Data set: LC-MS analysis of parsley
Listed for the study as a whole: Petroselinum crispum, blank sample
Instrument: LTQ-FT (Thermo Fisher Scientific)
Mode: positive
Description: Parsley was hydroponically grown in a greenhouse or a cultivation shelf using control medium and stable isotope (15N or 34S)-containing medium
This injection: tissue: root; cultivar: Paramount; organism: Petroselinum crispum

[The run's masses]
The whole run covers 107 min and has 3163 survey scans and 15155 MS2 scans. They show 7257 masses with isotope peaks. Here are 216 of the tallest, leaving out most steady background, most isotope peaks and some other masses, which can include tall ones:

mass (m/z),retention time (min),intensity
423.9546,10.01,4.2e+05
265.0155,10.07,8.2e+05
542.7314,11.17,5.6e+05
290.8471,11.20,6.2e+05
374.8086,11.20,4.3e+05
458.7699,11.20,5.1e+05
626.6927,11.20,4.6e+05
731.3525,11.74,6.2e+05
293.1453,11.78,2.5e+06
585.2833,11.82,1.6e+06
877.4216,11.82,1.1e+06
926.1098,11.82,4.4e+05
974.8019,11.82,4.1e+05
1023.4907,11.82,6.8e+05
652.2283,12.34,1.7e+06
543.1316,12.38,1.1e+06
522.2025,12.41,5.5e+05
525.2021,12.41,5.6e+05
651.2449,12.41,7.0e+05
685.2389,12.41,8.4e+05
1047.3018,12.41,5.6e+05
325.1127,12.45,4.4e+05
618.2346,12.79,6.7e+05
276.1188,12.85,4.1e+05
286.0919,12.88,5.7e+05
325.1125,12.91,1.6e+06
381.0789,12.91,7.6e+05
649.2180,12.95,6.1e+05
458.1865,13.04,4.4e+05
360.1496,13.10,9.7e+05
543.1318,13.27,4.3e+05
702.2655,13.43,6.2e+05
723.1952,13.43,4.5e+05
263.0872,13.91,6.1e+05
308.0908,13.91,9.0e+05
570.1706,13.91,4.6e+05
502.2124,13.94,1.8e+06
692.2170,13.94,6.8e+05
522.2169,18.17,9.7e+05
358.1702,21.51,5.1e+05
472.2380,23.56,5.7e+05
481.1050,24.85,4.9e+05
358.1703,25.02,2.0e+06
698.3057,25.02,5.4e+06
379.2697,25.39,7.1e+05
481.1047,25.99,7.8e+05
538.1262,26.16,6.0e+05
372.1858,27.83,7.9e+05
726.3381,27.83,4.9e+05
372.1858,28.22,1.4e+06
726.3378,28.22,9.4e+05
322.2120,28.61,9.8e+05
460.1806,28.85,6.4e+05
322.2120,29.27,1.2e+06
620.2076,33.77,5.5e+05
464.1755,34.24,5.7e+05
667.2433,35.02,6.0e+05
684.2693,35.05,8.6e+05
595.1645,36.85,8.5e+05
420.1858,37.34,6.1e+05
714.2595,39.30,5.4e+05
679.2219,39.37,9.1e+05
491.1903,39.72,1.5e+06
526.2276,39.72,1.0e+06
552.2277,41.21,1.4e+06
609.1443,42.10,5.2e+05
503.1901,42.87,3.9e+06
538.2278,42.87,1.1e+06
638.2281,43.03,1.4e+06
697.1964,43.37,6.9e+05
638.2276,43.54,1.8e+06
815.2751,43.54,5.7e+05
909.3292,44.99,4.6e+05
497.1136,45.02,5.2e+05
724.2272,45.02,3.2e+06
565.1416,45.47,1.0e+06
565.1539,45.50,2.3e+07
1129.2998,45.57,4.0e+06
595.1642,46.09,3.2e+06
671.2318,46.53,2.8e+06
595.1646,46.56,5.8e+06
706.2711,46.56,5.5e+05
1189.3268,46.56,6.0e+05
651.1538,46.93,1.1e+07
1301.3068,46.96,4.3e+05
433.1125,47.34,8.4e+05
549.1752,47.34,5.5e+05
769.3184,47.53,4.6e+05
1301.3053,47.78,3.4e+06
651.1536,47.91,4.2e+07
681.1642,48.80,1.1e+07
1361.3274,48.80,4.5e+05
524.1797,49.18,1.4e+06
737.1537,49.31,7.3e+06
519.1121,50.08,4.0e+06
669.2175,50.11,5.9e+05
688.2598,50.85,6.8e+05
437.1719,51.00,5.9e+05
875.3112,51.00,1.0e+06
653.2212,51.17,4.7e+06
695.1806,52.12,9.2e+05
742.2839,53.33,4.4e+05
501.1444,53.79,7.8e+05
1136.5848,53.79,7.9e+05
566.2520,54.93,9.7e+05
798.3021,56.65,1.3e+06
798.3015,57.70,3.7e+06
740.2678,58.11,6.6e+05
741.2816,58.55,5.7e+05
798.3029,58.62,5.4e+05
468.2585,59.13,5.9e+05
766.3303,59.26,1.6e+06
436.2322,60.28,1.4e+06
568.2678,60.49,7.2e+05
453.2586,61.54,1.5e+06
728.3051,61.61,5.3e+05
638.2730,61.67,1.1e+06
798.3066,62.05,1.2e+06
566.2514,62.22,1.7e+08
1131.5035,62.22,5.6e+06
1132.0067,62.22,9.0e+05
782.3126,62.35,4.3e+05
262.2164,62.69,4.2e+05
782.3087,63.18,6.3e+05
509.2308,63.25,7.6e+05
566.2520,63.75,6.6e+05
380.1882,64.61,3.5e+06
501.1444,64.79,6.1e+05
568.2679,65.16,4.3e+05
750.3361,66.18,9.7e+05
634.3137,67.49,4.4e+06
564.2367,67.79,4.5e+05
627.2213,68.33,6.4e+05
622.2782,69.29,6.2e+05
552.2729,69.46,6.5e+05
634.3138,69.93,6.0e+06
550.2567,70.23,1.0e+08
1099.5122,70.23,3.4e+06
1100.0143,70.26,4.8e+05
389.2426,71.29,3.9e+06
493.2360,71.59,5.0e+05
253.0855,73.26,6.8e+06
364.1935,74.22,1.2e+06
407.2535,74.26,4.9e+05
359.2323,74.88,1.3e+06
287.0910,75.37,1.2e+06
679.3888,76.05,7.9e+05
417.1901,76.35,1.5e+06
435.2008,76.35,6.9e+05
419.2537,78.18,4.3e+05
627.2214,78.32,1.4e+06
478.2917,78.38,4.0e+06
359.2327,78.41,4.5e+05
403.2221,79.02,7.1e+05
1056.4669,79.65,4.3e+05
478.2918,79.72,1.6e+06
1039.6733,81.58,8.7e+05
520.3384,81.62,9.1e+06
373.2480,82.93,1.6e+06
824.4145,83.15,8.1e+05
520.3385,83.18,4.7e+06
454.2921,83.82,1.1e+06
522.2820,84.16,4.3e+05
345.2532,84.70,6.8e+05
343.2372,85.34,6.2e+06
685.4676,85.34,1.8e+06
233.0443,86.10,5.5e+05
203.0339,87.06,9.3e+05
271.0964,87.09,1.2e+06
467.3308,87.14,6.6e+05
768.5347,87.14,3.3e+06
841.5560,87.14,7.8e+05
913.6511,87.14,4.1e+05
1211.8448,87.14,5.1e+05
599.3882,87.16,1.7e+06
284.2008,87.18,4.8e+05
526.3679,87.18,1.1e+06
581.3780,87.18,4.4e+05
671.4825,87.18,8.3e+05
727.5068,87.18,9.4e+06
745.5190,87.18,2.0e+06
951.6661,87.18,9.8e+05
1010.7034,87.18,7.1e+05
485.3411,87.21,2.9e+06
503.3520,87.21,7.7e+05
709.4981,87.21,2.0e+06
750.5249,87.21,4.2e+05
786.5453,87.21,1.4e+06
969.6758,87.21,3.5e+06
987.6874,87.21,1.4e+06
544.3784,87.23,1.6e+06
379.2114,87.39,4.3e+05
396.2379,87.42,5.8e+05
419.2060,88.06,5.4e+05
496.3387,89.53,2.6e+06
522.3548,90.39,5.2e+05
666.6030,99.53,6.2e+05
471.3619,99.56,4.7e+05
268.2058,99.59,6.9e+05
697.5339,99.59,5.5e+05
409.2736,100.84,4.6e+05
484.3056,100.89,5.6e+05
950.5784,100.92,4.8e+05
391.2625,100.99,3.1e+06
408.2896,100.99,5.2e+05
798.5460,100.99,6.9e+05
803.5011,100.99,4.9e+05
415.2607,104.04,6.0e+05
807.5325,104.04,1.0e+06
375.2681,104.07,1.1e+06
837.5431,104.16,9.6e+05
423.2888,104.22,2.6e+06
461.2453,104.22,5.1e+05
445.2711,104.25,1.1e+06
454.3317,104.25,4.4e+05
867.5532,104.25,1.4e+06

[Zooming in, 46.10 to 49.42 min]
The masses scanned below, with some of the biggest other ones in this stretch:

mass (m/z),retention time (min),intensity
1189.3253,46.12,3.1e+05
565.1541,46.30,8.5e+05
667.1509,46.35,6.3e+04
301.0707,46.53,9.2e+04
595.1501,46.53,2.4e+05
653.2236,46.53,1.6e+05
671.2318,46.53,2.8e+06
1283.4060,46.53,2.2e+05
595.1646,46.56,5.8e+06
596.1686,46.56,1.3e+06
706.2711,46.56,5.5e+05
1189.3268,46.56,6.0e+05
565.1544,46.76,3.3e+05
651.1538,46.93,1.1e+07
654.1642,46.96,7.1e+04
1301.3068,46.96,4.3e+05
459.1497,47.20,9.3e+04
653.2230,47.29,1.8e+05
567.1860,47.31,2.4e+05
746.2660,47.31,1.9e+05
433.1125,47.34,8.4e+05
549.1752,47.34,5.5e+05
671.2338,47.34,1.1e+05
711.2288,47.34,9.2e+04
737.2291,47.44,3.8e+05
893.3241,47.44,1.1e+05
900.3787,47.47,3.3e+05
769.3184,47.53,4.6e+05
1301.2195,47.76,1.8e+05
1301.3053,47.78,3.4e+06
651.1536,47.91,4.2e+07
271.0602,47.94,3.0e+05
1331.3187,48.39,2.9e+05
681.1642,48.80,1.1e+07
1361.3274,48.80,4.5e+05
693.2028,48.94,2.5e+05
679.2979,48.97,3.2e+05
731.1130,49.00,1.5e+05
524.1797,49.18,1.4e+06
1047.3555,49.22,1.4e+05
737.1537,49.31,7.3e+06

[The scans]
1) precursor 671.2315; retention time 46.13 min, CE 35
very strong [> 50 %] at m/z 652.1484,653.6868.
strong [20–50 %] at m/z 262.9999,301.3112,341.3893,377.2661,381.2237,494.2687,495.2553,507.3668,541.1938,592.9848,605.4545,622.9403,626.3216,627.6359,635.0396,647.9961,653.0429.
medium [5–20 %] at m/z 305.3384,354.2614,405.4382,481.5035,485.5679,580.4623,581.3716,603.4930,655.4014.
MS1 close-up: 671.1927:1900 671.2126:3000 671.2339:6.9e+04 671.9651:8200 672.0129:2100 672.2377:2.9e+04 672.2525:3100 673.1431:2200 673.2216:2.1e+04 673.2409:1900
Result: Ion formula probably C32H40NaO14+. Some main peaks are unassigned, so the spectrum may be mixed.

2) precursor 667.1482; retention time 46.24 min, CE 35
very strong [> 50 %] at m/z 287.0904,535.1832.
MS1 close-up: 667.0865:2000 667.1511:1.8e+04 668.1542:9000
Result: Tentative formulas, best first: C27H32NaO18+ 0.81; C29H31O18+ 0.18. If right, neutral C27H32O18, [M+Na]+. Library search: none.

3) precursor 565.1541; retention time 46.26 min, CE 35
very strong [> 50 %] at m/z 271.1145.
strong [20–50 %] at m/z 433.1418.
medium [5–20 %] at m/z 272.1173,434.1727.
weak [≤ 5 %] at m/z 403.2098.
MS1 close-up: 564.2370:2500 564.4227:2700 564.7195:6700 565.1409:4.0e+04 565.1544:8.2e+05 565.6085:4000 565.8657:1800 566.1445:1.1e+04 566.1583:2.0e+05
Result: Ion formula probably C26H29O14+. This scan alone may not settle the call. Some main peaks are unassigned, so the spectrum may be mixed.

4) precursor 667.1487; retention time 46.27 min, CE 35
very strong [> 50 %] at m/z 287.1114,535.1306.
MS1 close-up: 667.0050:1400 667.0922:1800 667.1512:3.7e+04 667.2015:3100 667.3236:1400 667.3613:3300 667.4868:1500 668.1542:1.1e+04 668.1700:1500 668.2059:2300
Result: Tentative formulas, best first: C29H31O18+ 0.51; C27H32NaO18+ 0.16. If right, neutral C29H30O18, [M+H]+. If C29H31O18+: peaks explained: 535.1306 C21H27O16+, 287.1114 C13H19O7+. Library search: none.

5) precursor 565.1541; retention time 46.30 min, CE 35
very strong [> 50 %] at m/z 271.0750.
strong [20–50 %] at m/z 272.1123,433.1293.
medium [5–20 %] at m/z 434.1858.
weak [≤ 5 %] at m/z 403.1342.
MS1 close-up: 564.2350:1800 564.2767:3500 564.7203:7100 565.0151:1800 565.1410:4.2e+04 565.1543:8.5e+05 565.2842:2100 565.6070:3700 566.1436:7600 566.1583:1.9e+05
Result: Ion formula probably C26H29O14+. This scan alone may not settle the call.
Fragment ions: 271.0750: C19H11O2+; 433.1293: C25H21O7+

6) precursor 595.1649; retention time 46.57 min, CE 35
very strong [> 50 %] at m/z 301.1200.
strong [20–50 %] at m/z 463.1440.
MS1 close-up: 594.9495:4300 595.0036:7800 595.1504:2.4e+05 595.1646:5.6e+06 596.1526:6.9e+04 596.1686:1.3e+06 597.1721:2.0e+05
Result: Ion formula probably C27H31O15+. This scan alone may not settle the call.

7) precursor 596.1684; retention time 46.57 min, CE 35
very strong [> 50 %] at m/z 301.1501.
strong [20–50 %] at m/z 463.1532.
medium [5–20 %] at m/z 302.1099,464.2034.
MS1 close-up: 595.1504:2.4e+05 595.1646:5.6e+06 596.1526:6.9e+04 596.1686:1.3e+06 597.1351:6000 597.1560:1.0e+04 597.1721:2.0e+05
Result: Ion formula probably C27H31O15+. The selected precursor is its M+1 isotope peak.

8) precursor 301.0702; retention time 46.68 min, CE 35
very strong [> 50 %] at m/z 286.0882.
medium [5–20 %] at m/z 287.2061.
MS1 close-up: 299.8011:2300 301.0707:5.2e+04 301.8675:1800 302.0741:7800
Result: Ion formula probably C16H13O6+. This scan alone may not settle the call. Some main peaks are unassigned, so the spectrum may be mixed.

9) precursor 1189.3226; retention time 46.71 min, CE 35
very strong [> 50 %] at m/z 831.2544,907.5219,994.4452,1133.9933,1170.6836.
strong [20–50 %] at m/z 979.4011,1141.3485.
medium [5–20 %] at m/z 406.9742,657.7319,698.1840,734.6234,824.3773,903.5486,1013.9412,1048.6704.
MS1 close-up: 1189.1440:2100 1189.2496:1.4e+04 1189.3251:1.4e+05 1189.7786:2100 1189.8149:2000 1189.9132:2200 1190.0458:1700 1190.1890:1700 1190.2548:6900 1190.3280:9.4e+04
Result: Ion formula probably C54H61O30+. This scan alone may not settle the call. Some main peaks are unassigned, so the spectrum may be mixed.

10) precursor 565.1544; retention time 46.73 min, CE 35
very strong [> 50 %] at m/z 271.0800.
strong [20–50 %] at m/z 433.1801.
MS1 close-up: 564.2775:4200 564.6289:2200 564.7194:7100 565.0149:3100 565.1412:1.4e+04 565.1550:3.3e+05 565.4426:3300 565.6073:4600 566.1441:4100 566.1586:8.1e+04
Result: Ion formula C26H29O14+; adduct and structure open.

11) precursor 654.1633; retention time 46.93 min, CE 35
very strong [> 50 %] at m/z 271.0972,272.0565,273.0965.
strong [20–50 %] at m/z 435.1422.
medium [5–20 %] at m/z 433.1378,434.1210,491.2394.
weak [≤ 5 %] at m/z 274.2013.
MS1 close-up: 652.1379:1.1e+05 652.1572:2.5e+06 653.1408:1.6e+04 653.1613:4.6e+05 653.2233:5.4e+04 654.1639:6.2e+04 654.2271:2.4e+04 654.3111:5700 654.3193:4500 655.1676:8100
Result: Tentative formulas, best first: C28H32NO17+ 0.24. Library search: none.

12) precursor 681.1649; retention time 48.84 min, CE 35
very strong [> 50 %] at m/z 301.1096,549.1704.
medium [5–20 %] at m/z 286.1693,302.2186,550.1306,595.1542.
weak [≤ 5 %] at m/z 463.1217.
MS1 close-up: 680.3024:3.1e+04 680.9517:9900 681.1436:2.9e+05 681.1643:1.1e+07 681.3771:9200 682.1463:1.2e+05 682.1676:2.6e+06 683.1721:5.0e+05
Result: Ion formula probably C30H33O18+. This scan alone may not settle the call.

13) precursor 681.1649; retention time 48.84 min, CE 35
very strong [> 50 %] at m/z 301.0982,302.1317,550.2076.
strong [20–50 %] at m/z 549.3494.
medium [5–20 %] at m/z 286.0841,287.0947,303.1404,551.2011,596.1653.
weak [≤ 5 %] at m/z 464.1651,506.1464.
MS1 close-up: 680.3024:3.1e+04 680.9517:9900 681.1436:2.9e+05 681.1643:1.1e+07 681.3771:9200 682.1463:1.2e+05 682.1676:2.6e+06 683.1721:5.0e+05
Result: Ion formula probably C30H33O18+. This scan alone may not settle the call.

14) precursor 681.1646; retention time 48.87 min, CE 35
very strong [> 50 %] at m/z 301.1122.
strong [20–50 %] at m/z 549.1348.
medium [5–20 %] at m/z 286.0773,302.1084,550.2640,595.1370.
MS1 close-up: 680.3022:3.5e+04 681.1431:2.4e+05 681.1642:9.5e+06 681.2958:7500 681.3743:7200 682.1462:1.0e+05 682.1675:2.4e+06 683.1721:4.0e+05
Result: Ion formula probably C30H33O18+. This scan alone may not settle the call.
Fragment ions: 301.1122: C10H21O10+; 302.1084: C24H14+•
Candidates for C30H32O18 [M+H]+, with the chance of each: Chrysoeriol 7-O-(6''-malonyl-apiosyl-glucoside), COc1cc(-c2cc(=O)c3c(O)cc(OC4OC(COC(=O)CC(=O)O)C(O)C(O)C4OC4OCC(O)(CO)C4O)cc3o2)ccc1O (25%); other (75%)

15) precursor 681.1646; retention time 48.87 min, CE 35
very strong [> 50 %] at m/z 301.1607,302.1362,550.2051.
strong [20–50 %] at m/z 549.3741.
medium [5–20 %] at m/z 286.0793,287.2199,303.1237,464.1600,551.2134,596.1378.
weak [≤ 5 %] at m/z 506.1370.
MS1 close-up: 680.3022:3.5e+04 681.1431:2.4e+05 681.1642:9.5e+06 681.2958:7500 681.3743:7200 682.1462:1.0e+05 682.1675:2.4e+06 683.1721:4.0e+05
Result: Ion formula probably C30H33O18+. This scan alone may not settle the call.

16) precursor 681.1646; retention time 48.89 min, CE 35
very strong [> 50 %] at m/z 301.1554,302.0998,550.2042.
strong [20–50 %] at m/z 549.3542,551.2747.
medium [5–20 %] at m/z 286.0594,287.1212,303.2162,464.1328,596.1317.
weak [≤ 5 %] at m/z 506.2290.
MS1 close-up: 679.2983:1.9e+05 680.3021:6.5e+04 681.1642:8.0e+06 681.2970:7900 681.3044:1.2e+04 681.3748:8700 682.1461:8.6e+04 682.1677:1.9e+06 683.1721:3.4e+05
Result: Ion formula probably C30H33O18+. This scan alone may not settle the call. Some main peaks are unassigned, so the spectrum may be mixed.

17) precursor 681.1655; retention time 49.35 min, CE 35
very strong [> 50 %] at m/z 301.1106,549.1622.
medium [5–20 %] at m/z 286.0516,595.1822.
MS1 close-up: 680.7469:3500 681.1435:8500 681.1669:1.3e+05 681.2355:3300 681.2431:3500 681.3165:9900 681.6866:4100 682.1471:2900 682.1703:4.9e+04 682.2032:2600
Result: Ion formula probably C30H33O18+. This scan alone may not settle the call.

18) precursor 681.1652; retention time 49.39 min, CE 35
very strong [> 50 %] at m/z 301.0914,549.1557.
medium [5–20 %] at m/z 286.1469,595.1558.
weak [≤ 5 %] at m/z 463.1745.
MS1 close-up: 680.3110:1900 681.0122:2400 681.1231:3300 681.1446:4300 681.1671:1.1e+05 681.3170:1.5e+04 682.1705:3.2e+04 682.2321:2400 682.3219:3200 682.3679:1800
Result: Likely formula C30H32O18 ([M+H]+, ion C30H33O18+). This scan alone may not settle the call.
Fragment ions: 301.0914: C13H17O8+; 463.1745: C27H27O7+
Candidates for C30H32O18 [M+H]+, with the chance of each: Chrysoeriol 7-O-(6''-malonyl-apiosyl-glucoside), COc1cc(-c2cc(=O)c3c(O)cc(OC4OC(COC(=O)CC(=O)O)C(O)C(O)C4OC4OCC(O)(CO)C4O)cc3o2)ccc1O (10%); other (90%)

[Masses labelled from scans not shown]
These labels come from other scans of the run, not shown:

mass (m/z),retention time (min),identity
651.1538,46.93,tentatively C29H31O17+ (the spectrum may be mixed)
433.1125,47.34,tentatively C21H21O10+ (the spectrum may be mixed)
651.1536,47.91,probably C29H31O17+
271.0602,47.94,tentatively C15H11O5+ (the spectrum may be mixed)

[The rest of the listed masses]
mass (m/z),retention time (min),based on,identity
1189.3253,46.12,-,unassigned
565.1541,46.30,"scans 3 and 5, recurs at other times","tentatively C26H29O14+ (the spectrum may be mixed) (perhaps background, or a peak's tail)"
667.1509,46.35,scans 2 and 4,unassigned
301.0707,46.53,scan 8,tentatively C16H13O6+ (the spectrum may be mixed)
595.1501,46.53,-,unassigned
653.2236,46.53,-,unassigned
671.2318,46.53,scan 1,tentatively C32H40NaO14+ (the spectrum may be mixed)
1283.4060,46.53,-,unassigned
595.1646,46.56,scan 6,tentatively C27H31O15+
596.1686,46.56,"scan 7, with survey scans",probably an isotope peak of 595.1646
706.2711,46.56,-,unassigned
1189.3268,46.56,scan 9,tentatively C54H61O30+ (the spectrum may be mixed)
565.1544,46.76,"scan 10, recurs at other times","probably C26H29O14+ (perhaps background, or a peak's tail)"
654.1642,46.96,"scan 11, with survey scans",probably an isotope peak of 651.1538
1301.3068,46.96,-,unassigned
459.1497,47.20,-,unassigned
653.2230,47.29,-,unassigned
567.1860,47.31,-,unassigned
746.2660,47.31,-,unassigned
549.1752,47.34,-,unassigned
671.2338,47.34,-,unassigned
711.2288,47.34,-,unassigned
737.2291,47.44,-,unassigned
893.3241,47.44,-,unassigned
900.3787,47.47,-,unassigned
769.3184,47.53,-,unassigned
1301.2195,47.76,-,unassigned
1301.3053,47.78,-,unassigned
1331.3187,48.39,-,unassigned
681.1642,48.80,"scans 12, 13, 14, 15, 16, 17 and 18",probably C30H32O18 [M+H]+
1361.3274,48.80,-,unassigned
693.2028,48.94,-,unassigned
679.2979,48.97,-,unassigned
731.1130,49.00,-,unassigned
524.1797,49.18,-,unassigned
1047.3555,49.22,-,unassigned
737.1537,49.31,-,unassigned